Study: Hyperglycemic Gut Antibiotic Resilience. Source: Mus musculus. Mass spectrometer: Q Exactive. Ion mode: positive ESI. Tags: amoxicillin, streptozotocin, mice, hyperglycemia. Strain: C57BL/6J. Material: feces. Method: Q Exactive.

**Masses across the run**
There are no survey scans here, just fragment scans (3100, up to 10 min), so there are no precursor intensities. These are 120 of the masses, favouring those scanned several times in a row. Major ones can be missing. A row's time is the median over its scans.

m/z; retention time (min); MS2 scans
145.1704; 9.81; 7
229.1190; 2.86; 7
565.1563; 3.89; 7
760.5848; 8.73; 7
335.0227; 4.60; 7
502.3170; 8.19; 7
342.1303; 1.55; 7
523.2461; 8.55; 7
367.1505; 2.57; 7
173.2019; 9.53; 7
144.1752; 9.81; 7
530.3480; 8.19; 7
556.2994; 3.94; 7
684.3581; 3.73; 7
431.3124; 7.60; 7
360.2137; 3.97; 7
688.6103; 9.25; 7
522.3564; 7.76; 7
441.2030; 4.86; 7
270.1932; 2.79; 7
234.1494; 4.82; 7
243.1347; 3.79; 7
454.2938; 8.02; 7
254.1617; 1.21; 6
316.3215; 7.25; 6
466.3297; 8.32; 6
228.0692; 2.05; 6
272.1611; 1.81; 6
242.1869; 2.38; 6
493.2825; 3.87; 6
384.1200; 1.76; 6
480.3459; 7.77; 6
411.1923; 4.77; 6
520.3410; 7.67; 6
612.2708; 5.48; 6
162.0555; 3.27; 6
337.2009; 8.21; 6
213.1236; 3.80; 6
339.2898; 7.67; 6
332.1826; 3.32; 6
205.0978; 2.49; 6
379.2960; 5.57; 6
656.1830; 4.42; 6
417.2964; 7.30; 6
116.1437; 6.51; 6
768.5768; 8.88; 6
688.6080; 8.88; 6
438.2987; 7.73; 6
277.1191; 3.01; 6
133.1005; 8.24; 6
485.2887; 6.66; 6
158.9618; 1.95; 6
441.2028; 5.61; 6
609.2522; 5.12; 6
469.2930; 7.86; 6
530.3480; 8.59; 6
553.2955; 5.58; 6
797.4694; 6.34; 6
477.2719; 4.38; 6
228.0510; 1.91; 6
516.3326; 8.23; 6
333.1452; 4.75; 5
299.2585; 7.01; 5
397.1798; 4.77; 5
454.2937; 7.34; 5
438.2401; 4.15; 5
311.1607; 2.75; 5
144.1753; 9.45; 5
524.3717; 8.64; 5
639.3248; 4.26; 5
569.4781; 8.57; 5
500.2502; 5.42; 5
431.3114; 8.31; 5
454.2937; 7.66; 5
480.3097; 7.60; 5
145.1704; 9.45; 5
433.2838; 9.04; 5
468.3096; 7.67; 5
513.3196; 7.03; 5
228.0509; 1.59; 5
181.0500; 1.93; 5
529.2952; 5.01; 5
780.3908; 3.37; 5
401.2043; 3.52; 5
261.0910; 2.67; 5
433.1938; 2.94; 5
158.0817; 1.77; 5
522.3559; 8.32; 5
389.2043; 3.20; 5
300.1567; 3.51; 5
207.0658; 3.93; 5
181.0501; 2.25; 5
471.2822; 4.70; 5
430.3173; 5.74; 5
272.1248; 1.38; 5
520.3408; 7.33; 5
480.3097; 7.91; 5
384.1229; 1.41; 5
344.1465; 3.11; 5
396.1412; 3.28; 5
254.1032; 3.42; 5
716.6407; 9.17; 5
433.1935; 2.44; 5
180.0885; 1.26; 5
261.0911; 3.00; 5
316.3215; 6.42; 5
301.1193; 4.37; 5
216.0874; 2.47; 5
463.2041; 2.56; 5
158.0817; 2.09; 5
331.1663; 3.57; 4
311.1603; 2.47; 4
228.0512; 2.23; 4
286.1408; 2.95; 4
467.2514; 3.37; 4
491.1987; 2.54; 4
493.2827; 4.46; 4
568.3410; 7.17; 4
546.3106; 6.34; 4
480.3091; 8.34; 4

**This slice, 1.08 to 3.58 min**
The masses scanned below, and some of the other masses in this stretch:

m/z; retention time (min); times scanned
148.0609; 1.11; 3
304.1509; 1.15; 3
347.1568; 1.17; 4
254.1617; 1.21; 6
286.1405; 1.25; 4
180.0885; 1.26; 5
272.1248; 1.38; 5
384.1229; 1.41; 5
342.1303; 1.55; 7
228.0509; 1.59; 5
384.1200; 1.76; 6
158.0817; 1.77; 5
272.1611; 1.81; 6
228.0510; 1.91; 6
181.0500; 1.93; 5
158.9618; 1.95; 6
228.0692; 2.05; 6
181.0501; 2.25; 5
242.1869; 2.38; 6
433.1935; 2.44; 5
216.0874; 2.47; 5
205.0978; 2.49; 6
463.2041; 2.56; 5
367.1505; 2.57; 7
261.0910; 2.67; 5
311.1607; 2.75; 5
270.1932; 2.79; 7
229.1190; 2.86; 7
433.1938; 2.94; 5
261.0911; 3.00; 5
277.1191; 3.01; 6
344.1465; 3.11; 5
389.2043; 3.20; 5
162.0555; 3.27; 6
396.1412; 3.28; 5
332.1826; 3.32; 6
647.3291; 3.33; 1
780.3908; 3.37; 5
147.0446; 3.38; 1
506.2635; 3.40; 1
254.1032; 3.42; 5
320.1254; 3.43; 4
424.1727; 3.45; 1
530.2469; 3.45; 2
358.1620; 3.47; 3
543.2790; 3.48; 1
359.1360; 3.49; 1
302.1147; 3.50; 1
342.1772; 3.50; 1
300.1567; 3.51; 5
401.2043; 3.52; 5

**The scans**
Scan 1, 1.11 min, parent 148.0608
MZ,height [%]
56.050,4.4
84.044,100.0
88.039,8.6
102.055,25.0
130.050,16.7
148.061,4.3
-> Putatively glutamic acid (C5H9NO4, [M+H]+): NC(CCC(=O)O)C(=O)O.
Peak assignments: 148.061 C5H10NO4+ precursor; 130.050 C5H8NO3+ loss of H2O; 102.055 C4H8NO2+ loss of CH2O2; 84.044 C4H6NO+ loss of CH2O2 + H2O; 56.050 C3H6N+ loss of C2H4O4

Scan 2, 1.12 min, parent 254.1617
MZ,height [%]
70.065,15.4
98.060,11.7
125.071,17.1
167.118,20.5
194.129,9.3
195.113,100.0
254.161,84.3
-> The ion is C11H20N5O2+. (p = 1.00).
Peak assignments: 254.161 C11H20N5O2+ precursor; 195.113 C10H15N2O2+ loss of CH5N3; 194.129 C10H16N3O+ loss of CH4N2O; 167.118 C9H15N2O+ loss of C2H5N3O; 125.071 C6H9N2O+; 98.060 C5H8NO+; 70.065 C4H8N+

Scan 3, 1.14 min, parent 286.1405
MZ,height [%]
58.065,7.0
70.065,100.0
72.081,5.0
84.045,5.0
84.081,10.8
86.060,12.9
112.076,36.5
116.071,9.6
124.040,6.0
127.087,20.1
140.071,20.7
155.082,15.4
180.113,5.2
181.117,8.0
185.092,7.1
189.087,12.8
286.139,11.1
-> Ion C12H20N3O5+, likely [M+H]+ of C12H19N3O5; structure open. (p = 0.96).
Peak assignments: 286.139 C12H20N3O5+ precursor; 189.087 C7H13N2O4+ loss of C5H7NO; 185.092 C8H13N2O3+; 180.113 C9H14N3O+; 155.082 C7H11N2O2+; 140.071 C7H10NO2+; 127.087 C6H11N2O+; 124.040 C6H6NO2+; 116.071 C5H10NO2+; 112.076 C6H10NO+; 86.060 C4H8NO+; 84.081 C5H10N+; 84.045 C4H6NO+; 72.081 C4H10N+; 70.065 C4H8N+; 58.065 C3H8N+

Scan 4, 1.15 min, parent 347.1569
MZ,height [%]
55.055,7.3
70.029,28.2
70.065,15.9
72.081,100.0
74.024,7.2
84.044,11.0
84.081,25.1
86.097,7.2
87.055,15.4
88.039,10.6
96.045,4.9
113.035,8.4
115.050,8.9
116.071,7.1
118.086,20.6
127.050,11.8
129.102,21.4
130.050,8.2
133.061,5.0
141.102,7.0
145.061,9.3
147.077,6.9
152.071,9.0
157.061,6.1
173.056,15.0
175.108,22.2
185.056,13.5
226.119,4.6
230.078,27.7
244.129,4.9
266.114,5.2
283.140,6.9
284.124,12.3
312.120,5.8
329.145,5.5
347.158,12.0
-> Ion C13H23N4O7+, likely [M+H]+ of C13H22N4O7; structure open. (p = 0.86).
Candidates for C13H22N4O7 [M+H]+, with the chance of each: Asp-Asn-Val, CC(C)C(NC(=O)C(CC(N)=O)NC(=O)C(N)CC(=O)O)C(=O)O: 0.06; Asn-Asp-Val, CC(C)C(NC(=O)C(CC(=O)O)NC(=O)C(N)CC(N)=O)C(=O)O: 0.06; other: 0.88
Peak assignments: 347.158 C13H23N4O7+ precursor; 329.145 C13H21N4O6+ loss of H2O; 312.120 C13H18N3O6+ loss of H2O + NH3; 284.124 C12H18N3O5+ loss of CH5NO2; 283.140 C12H19N4O4+ loss of CH2O2 + H2O; 266.114 C12H16N3O4+; 244.129 C10H18N3O4+; 230.078 C8H12N3O5+; 226.119 C10H16N3O3+; 185.056 C7H9N2O4+; 175.108 C7H15N2O3+; 173.056 C6H9N2O4+; 157.061 C6H9N2O3+; 152.071 C8H10NO2+; 147.077 C5H11N2O3+; 145.061 C5H9N2O3+; 141.102 C7H13N2O+; 133.061 C4H9N2O3+; 130.050 C5H8NO3+; 129.102 C6H13N2O+; 127.050 C5H7N2O2+; 118.086 C5H12NO2+; 116.071 C5H10NO2+; 115.050 C4H7N2O2+; 113.035 C4H5N2O2+; 96.045 C5H6NO+; 88.039 C3H6NO2+; 87.055 C3H7N2O+; 86.097 C5H12N+; 84.081 C5H10N+; 84.044 C4H6NO+; 74.024 C2H4NO2+; 72.081 C4H10N+; 70.065 C4H8N+; 70.029 C3H4NO+; 55.055 C4H7+

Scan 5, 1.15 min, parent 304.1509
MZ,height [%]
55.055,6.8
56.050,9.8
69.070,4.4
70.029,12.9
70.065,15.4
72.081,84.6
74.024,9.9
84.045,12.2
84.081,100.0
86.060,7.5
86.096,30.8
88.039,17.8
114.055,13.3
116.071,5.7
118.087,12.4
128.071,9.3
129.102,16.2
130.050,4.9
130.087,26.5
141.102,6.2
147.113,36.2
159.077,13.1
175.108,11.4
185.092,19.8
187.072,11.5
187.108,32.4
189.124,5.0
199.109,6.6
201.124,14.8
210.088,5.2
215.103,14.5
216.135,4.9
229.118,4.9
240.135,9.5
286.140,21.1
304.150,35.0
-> Ion C12H22N3O6+, likely [M+H]+ of C12H21N3O6; structure open. (p = 0.98).
Peak assignments: 304.150 C12H22N3O6+ precursor; 286.140 C12H20N3O5+ loss of H2O; 240.135 C11H18N3O3+ loss of CH2O2 + H2O; 229.118 C10H17N2O4+ loss of C2H5NO2; 216.135 C9H18N3O3+ loss of C3H4O3; 215.103 C9H15N2O4+ loss of C3H7NO2; 210.088 C9H12N3O3+; 201.124 C9H17N2O3+; 199.109 C9H15N2O3+; 189.124 C8H17N2O3+; 187.108 C8H15N2O3+; 187.072 C7H11N2O4+; 185.092 C8H13N2O3+; 175.108 C7H15N2O3+; 159.077 C6H11N2O3+; 147.113 C6H15N2O2+; 141.102 C7H13N2O+; 130.087 C6H12NO2+; 130.050 C5H8NO3+; 129.102 C6H13N2O+; 128.071 C6H10NO2+; 118.087 C5H12NO2+; 116.071 C5H10NO2+; 114.055 C5H8NO2+; 88.039 C3H6NO2+; 86.096 C5H12N+; 86.060 C4H8NO+; 84.081 C5H10N+; 84.045 C4H6NO+; 74.024 C2H4NO2+; 72.081 C4H10N+; 70.065 C4H8N+; 70.029 C3H4NO+; 69.070 C5H9+; 56.050 C3H6N+; 55.055 C4H7+

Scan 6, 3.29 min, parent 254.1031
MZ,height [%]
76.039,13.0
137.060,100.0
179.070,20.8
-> Ion C12H16NO5+, likely [M+H]+ of C12H15NO5; structure open. (p = 0.98).
Candidates for C12H15NO5 [M+H]+, with the chance of each: 2-[3-(4-hydroxy-3-methoxyphenyl)propanoylamino]acetic acid, COc1cc(CCC(=O)NCC(=O)O)ccc1O (in silico): 0.15; other: 0.85
Peak assignments: 179.070 C10H11O3+ loss of C2H5NO2; 137.060 C8H9O2+; 76.039 C2H6NO2+

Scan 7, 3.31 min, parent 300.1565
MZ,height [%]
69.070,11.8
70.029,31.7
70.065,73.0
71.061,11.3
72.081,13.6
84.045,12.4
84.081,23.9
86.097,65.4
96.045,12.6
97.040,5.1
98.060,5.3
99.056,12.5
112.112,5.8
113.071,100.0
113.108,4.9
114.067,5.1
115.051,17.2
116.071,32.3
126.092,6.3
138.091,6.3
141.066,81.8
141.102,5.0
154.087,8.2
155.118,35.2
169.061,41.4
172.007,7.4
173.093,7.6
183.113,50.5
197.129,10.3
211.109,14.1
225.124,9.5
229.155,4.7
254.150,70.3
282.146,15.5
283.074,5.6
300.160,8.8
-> The ion is C13H22N3O5+. Another ion of the same compound would help confirm this. (p = 0.90).
Peak assignments: 282.146 C13H20N3O4+ loss of H2O; 254.150 C12H20N3O3+ loss of CH2O2; 229.155 C11H21N2O3+ loss of C2HNO2; 225.124 C11H17N2O3+ loss of C2H5NO2; 211.109 C10H15N2O3+ loss of C3H7NO2; 197.129 C10H17N2O2+; 183.113 C9H15N2O2+; 173.093 C7H13N2O3+; 169.061 C7H9N2O3+; 155.118 C8H15N2O+; 154.087 C8H12NO2+; 141.102 C7H13N2O+; 141.066 C6H9N2O2+; 138.091 C8H12NO+; 126.092 C7H12NO+; 116.071 C5H10NO2+; 115.051 C4H7N2O2+; 114.067 C4H8N3O+; 113.108 C6H13N2+; 113.071 C5H9N2O+; 112.112 C7H14N+; 99.056 C4H7N2O+; 98.060 C5H8NO+; 97.040 C4H5N2O+; 96.045 C5H6NO+; 86.097 C5H12N+; 84.081 C5H10N+; 84.045 C4H6NO+; 72.081 C4H10N+; 71.061 C3H7N2+; 70.065 C4H8N+; 70.029 C3H4NO+; 69.070 C5H9+

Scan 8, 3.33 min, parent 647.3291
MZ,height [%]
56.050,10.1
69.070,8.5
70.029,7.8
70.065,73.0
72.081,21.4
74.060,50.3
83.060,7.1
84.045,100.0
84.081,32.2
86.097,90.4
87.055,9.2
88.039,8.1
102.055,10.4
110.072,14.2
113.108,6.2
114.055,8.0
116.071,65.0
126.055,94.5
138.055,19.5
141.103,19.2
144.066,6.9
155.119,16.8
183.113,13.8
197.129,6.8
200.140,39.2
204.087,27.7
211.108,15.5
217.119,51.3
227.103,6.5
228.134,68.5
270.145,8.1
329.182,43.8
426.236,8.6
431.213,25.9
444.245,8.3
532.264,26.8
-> Ion C27H47N6O12+, likely [M+H]+ of C27H46N6O12; structure open. (p = 0.95).
Peak assignments: 270.145 C12H20N3O4+; 228.134 C10H18N3O3+; 227.103 C10H15N2O4+; 217.119 C9H17N2O4+; 211.108 C10H15N2O3+; 204.087 C8H14NO5+; 200.140 C9H18N3O2+; 197.129 C10H17N2O2+; 183.113 C9H15N2O2+; 155.119 C8H15N2O+; 144.066 C6H10NO3+; 141.103 C7H13N2O+; 138.055 C7H8NO2+; 126.055 C6H8NO2+; 116.071 C5H10NO2+; 114.055 C5H8NO2+; 113.108 C6H13N2+; 110.072 C5H8N3+; 102.055 C4H8NO2+; 88.039 C3H6NO2+; 87.055 C3H7N2O+; 86.097 C5H12N+; 84.081 C5H10N+; 84.045 C4H6NO+; 83.060 C4H7N2+; 74.060 C3H8NO+; 72.081 C4H10N+; 70.065 C4H8N+; 70.029 C3H4NO+; 69.070 C5H9+; 56.050 C3H6N+

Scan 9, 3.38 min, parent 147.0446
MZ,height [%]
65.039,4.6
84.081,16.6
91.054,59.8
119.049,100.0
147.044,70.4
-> [M+H-H2O]+, C9H8O3, OC(=O)C=Cc1ccc(O)cc1, p-coumaric acid [level 2].
Peak assignments: 147.044 C9H7O2+ precursor; 119.049 C8H7O+ loss of CO; 91.054 C7H7+ benzyl/tropylium; 65.039 C5H5+ loss of C4H2O2

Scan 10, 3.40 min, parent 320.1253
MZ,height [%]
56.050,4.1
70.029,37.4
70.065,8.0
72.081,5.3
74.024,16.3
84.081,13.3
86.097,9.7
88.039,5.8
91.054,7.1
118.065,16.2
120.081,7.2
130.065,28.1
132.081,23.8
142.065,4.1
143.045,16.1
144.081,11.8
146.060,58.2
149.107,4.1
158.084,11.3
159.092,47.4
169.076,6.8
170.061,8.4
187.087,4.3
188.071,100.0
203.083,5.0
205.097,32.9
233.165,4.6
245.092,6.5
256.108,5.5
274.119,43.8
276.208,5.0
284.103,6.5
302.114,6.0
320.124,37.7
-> Tentatively NC(CC(=O)NC(Cc1c[nH]c2ccccc12)C(=O)O)C(=O)O or a related isomer (C15H17N3O5, [M+H]+). (p = 0.52). Class: Carboxylic acids and derivatives.
Candidates for C15H17N3O5 [M+H]+, with the chance of each: NC(CC(=O)NC(Cc1c[nH]c2ccccc12)C(=O)O)C(=O)O: 0.40; aspartyltryptophan, NC(CC(=O)O)C(=O)NC(Cc1c[nH]c2ccccc12)C(=O)O: 0.21; other: 0.39
Peak assignments: 320.124 C15H18N3O5+ precursor; 302.114 C15H16N3O4+ loss of H2O; 284.103 C15H14N3O3+ loss of 2 H2O; 274.119 C14H16N3O3+ loss of CH2O2; 256.108 C14H14N3O2+ loss of CH2O2 + H2O; 245.092 C13H13N2O3+ loss of C2H5NO2; 205.097 C11H13N2O2+; 188.071 C11H10NO2+; 187.087 C11H11N2O+; 170.061 C11H8NO+; 169.076 C11H9N2+; 159.092 C10H11N2+; 158.084 C10H10N2+•; 149.107 C9H13N2+; 146.060 C9H8NO+; 144.081 C10H10N+; 143.045 C5H7N2O3+; 142.065 C10H8N+; 132.081 C9H10N+; 130.065 C9H8N+; 120.081 C8H10N+; 118.065 C8H8N+; 91.054 C7H7+; 88.039 C3H6NO2+; 86.097 C5H12N+; 84.081 C5H10N+; 74.024 C2H4NO2+; 72.081 C4H10N+; 70.065 C4H8N+; 70.029 C3H4NO+; 56.050 C3H6N+

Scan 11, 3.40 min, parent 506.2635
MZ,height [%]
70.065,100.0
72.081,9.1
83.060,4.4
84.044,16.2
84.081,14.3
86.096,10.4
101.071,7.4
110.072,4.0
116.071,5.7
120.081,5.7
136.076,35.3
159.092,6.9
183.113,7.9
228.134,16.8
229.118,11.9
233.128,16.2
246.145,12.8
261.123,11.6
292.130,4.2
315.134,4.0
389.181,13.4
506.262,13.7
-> Ion C24H36N5O7+, likely [M+H]+ of C24H35N5O7; structure open. (p = 0.96).
Candidates for C24H35N5O7 [M+H]+, with the chance of each: CC(C)C(NC(=O)C(CCC(N)=O)NC(=O)C(Cc1ccc(O)cc1)NC(=O)C1CCCN1)C(=O)O (in silico): 0.22; other: 0.78
Peak assignments: 506.262 C24H36N5O7+ precursor; 389.181 C19H25N4O5+; 315.134 C17H19N2O4+; 292.130 C14H18N3O4+; 261.123 C14H17N2O3+; 246.145 C10H20N3O4+; 233.128 C13H17N2O2+; 229.118 C10H17N2O4+; 228.134 C10H18N3O3+; 183.113 C9H15N2O2+; 159.092 C10H11N2+; 136.076 C8H10NO+; 120.081 C8H10N+; 116.071 C5H10NO2+; 110.072 C5H8N3+; 101.071 C4H9N2O+; 86.096 C5H12N+; 84.081 C5H10N+; 84.044 C4H6NO+; 83.060 C4H7N2+; 72.081 C4H10N+; 70.065 C4H8N+

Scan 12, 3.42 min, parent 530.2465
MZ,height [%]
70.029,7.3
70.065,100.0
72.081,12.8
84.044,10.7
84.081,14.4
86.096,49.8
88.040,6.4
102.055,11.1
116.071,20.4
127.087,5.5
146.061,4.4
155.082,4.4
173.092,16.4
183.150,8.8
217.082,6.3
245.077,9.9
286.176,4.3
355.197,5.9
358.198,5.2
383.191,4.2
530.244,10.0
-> Ion C22H36N5O10+, likely [M+H]+ of C22H35N5O10; structure open. (p = 0.80).
Peak assignments: 530.244 C22H36N5O10+ precursor; 383.191 C16H31O10+; 358.198 C16H28N3O6+; 286.176 C13H24N3O4+; 245.077 C9H13N2O6+; 217.082 C8H13N2O5+; 183.150 C10H19N2O+; 173.092 C7H13N2O3+; 155.082 C7H11N2O2+; 146.061 C9H8NO+; 127.087 C6H11N2O+; 116.071 C5H10NO2+; 102.055 C4H8NO2+; 88.040 C3H6NO2+; 86.096 C5H12N+; 84.081 C5H10N+; 84.044 C4H6NO+; 72.081 C4H10N+; 70.065 C4H8N+; 70.029 C3H4NO+

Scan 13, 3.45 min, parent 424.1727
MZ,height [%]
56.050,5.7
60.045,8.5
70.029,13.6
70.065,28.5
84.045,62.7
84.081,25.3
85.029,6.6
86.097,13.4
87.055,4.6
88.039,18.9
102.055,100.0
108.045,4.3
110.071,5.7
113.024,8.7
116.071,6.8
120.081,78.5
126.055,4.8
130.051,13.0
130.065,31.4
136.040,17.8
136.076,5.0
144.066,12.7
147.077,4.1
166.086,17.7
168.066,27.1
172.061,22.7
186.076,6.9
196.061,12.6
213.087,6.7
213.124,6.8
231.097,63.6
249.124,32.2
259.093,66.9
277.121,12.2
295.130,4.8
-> Ion C19H26N3O8+, likely [M+H]+ of C19H25N3O8; structure open. (p = 0.99).
Peak assignments: 295.130 C14H19N2O5+; 277.121 C17H15N3O+•; 259.093 C10H15N2O6+; 249.124 C13H17N2O3+; 231.097 C9H15N2O5+; 213.124 C10H17N2O3+; 213.087 C9H13N2O4+; 196.061 C9H10NO4+; 186.076 C8H12NO4+; 172.061 C7H10NO4+; 168.066 C8H10NO3+; 166.086 C9H12NO2+; 147.077 C5H11N2O3+; 144.066 C6H10NO3+; 136.076 C8H10NO+; 136.040 C7H6NO2+; 130.065 C9H8N+; 130.051 C5H8NO3+; 126.055 C6H8NO2+; 120.081 C8H10N+; 116.071 C5H10NO2+; 113.024 C5H5O3+; 110.071 C5H8N3+; 108.045 C6H6NO+; 102.055 C4H8NO2+; 88.039 C3H6NO2+; 87.055 C3H7N2O+; 86.097 C5H12N+; 85.029 C4H5O2+; 84.081 C5H10N+; 84.045 C4H6NO+; 70.065 C4H8N+; 70.029 C3H4NO+; 60.045 C2H6NO+; 56.050 C3H6N+

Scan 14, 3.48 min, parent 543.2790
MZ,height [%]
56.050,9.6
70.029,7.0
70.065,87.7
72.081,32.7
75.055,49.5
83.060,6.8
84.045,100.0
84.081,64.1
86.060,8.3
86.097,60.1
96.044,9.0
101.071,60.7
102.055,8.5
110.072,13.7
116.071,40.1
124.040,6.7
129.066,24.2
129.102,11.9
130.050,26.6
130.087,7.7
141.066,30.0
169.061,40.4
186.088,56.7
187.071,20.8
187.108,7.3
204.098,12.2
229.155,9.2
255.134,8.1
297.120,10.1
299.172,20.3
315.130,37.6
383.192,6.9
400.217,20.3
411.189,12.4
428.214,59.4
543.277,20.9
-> Tentative composition C23H39N6O9+. This spectrum alone may not be enough to confirm it. (p = 0.53).
Peak assignments: 543.277 C23H39N6O9+ precursor; 428.214 C18H30N5O7+; 411.189 C18H27N4O7+; 383.192 C17H27N4O6+; 315.130 C12H19N4O6+; 255.134 C12H19N2O4+; 229.155 C11H21N2O3+; 204.098 C7H14N3O4+; 187.108 C8H15N2O3+; 187.071 C7H11N2O4+; 186.088 C7H12N3O3+; 169.061 C7H9N2O3+; 141.066 C6H9N2O2+; 130.087 C6H12NO2+; 130.050 C5H8NO3+; 129.102 C6H13N2O+; 129.066 C5H9N2O2+; 124.040 C6H6NO2+; 116.071 C5H10NO2+; 110.072 C5H8N3+; 102.055 C4H8NO2+; 101.071 C4H9N2O+; 96.044 C5H6NO+; 86.097 C5H12N+; 86.060 C4H8NO+; 84.081 C5H10N+; 84.045 C4H6NO+; 83.060 C4H7N2+; 75.055 C2H7N2O+; 72.081 C4H10N+; 70.065 C4H8N+; 70.029 C3H4NO+; 56.050 C3H6N+

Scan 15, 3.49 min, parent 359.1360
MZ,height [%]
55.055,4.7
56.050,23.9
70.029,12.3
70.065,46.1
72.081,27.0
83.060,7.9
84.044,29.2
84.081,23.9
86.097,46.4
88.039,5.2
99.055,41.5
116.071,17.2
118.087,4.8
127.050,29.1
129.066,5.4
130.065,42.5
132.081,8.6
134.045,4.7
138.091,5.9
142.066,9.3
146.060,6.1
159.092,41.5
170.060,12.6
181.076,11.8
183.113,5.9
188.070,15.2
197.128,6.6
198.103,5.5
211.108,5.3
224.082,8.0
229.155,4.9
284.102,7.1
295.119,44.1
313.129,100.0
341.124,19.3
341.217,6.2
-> Ion C17H19N4O5+, likely [M+H]+ of C17H18N4O5; structure open. (p = 0.93).
Candidates for C17H18N4O5 [M+H]+, with the chance of each: CN1CC(=O)N(CC(=O)NC(Cc2c[nH]c3ccccc23)C(=O)O)C1=O (in silico): 0.09; CC1NC(=O)N(CC(=O)NC(Cc2c[nH]c3ccccc23)C(=O)O)C1=O (in silico): 0.03; other: 0.88
Peak assignments: 341.124 C17H17N4O4+ loss of H2O; 313.129 C16H17N4O3+ loss of CH2O2; 295.119 C16H15N4O2+ loss of CH2O2 + H2O; 284.102 C15H14N3O3+ loss of C2H5NO2; 224.082 C13H10N3O+; 211.108 C10H15N2O3+; 198.103 C12H12N3+; 188.070 C11H10NO2+; 183.113 C9H15N2O2+; 181.076 C12H9N2+; 170.060 C11H8NO+; 159.092 C10H11N2+; 146.060 C9H8NO+; 142.066 C10H8N+; 138.091 C8H12NO+; 134.045 C4H8NO4+; 132.081 C9H10N+; 130.065 C9H8N+; 129.066 C5H9N2O2+; 127.050 C5H7N2O2+; 118.087 C5H12NO2+; 116.071 C5H10NO2+; 99.055 C4H7N2O+; 88.039 C3H6NO2+; 86.097 C5H12N+; 84.081 C5H10N+; 84.044 C4H6NO+; 83.060 C4H7N2+; 72.081 C4H10N+; 70.065 C4H8N+; 70.029 C3H4NO+; 56.050 C3H6N+; 55.055 C4H7+

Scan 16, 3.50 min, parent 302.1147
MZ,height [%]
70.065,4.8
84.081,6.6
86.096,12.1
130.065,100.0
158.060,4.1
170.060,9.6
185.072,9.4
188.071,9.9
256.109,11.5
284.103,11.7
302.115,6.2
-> Appears at about the same time as scan 10, and together they fit one molecule, C15H17N3O5, as [M+H]+ there and [M+H-H2O]+ here. That would make the ion C15H16N3O4+.
Peak assignments: 302.115 C15H16N3O4+ precursor; 284.103 C15H14N3O3+ loss of H2O; 256.109 C14H14N3O2+ loss of CH2O2; 188.071 C11H10NO2+; 185.072 C11H9N2O+; 170.060 C11H8NO+; 158.060 C10H8NO+; 130.065 C9H8N+; 84.081 C5H10N+; 70.065 C4H8N+

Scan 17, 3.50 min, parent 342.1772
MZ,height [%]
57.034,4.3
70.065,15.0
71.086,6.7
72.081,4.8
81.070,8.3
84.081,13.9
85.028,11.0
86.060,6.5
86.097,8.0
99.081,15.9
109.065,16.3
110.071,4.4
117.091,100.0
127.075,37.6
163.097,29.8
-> Ion C13H28NO9+, likely [M+NH4]+ of C13H24O9; structure open. (p = 0.94). Class: Fatty Acyls.
Peak assignments: 163.097 C7H15O4+; 127.075 C7H11O2+; 117.091 C6H13O2+; 109.065 C7H9O+; 99.081 C6H11O+; 85.028 C4H5O2+; 81.070 C6H9+; 71.086 C5H11+; 57.034 C3H5O+

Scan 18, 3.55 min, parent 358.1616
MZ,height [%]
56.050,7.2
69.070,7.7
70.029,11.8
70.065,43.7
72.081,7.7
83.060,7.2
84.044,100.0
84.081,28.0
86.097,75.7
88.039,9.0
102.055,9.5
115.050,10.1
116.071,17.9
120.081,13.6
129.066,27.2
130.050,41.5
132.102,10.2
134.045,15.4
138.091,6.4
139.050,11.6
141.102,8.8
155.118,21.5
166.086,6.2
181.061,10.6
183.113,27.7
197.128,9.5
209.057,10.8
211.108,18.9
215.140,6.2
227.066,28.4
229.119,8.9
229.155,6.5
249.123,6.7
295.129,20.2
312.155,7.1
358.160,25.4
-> Tentative composition C15H24N3O7+. Another ion of the same compound would help confirm this. (p = 0.54).
Peak assignments: 358.160 C15H24N3O7+ precursor; 312.155 C14H22N3O5+ loss of CH2O2; 295.129 C14H19N2O5+ loss of CH5NO2; 249.123 C13H17N2O3+; 229.155 C11H21N2O3+; 229.119 C10H17N2O4+; 227.066 C9H11N2O5+; 215.140 C10H19N2O3+; 211.108 C10H15N2O3+; 197.128 C10H17N2O2+; 183.113 C9H15N2O2+; 181.061 C8H9N2O3+; 166.086 C9H12NO2+; 155.118 C8H15N2O+; 141.102 C7H13N2O+; 139.050 C6H7N2O2+; 138.091 C8H12NO+; 134.045 C4H8NO4+; 132.102 C6H14NO2+; 130.050 C5H8NO3+; 129.066 C5H9N2O2+; 120.081 C8H10N+; 116.071 C5H10NO2+; 115.050 C4H7N2O2+; 102.055 C4H8NO2+; 88.039 C3H6NO2+; 86.097 C5H12N+; 84.081 C5H10N+; 84.044 C4H6NO+; 83.060 C4H7N2+; 72.081 C4H10N+; 70.065 C4H8N+; 70.029 C3H4NO+; 69.070 C5H9+; 56.050 C3H6N+

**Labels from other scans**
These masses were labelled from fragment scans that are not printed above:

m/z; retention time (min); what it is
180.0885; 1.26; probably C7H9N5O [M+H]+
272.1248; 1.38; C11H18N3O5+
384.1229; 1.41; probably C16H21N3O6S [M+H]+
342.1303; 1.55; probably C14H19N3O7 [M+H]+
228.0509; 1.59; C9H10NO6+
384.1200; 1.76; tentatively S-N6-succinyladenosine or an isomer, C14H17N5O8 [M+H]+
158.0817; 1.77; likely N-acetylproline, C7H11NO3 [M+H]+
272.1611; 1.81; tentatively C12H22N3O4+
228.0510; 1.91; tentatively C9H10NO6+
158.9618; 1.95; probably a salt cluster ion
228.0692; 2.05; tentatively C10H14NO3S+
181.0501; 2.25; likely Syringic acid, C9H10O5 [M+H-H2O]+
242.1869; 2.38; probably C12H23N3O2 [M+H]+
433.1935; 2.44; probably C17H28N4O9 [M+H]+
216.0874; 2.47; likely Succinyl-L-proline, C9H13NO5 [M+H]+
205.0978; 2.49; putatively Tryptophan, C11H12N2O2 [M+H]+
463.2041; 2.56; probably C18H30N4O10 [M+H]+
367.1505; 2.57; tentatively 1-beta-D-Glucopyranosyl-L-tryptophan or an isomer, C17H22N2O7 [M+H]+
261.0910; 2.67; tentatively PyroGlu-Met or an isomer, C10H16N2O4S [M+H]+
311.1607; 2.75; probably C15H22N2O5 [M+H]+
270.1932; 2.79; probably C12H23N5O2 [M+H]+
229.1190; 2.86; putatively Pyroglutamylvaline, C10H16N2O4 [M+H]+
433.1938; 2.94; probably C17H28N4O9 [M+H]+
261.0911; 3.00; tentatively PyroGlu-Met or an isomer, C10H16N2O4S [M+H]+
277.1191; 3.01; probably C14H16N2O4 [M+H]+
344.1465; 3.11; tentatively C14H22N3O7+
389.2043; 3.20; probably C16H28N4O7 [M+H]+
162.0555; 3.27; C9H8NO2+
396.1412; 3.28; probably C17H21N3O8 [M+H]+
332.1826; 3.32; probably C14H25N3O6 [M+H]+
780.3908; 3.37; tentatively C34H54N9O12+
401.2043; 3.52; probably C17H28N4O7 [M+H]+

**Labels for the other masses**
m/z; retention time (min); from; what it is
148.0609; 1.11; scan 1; putatively glutamic acid, C5H9NO4 [M+H]+
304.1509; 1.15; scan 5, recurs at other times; probably C12H21N3O6 [M+H]+ (perhaps background, or a peak's tail)
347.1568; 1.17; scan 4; probably C13H22N4O7 [M+H]+
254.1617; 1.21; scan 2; C11H20N5O2+
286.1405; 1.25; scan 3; probably C12H19N3O5 [M+H]+
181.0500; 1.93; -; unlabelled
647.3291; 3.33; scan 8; probably C27H46N6O12 [M+H]+
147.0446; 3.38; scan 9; putatively p-coumaric acid, C9H8O3 [M+H-H2O]+
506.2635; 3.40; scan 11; probably C24H35N5O7 [M+H]+
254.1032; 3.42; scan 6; probably C12H15NO5 [M+H]+
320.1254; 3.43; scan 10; tentatively NC(CC(=O)NC(Cc1c[nH]c2ccccc12)C(=O)O)C(=O)O or an isomer, C15H17N3O5 [M+H]+
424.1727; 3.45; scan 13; probably C19H25N3O8 [M+H]+
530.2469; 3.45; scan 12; probably C22H35N5O10 [M+H]+
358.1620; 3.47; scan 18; tentatively C15H24N3O7+
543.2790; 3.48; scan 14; tentatively C23H39N6O9+
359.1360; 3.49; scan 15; probably C17H18N4O5 [M+H]+
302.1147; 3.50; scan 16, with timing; probably [M+H-H2O]+ of the molecule that gives 320.1254 (tentatively NC(CC(=O)NC(Cc1c[nH]c2ccccc12)C(=O)O)C(=O)O or an isomer)
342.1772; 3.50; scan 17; probably C13H24O9 [M+NH4]+
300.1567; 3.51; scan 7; probably C13H22N3O5+

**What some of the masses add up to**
- At 3.43 min, 2 masses probably come from one molecule, tentatively NC(CC(=O)NC(Cc1c[nH]c2ccccc12)C(=O)O)C(=O)O or an isomer (C15H17N3O5): 320.1254 [M+H]+ and 302.1147 [M+H-H2O]+.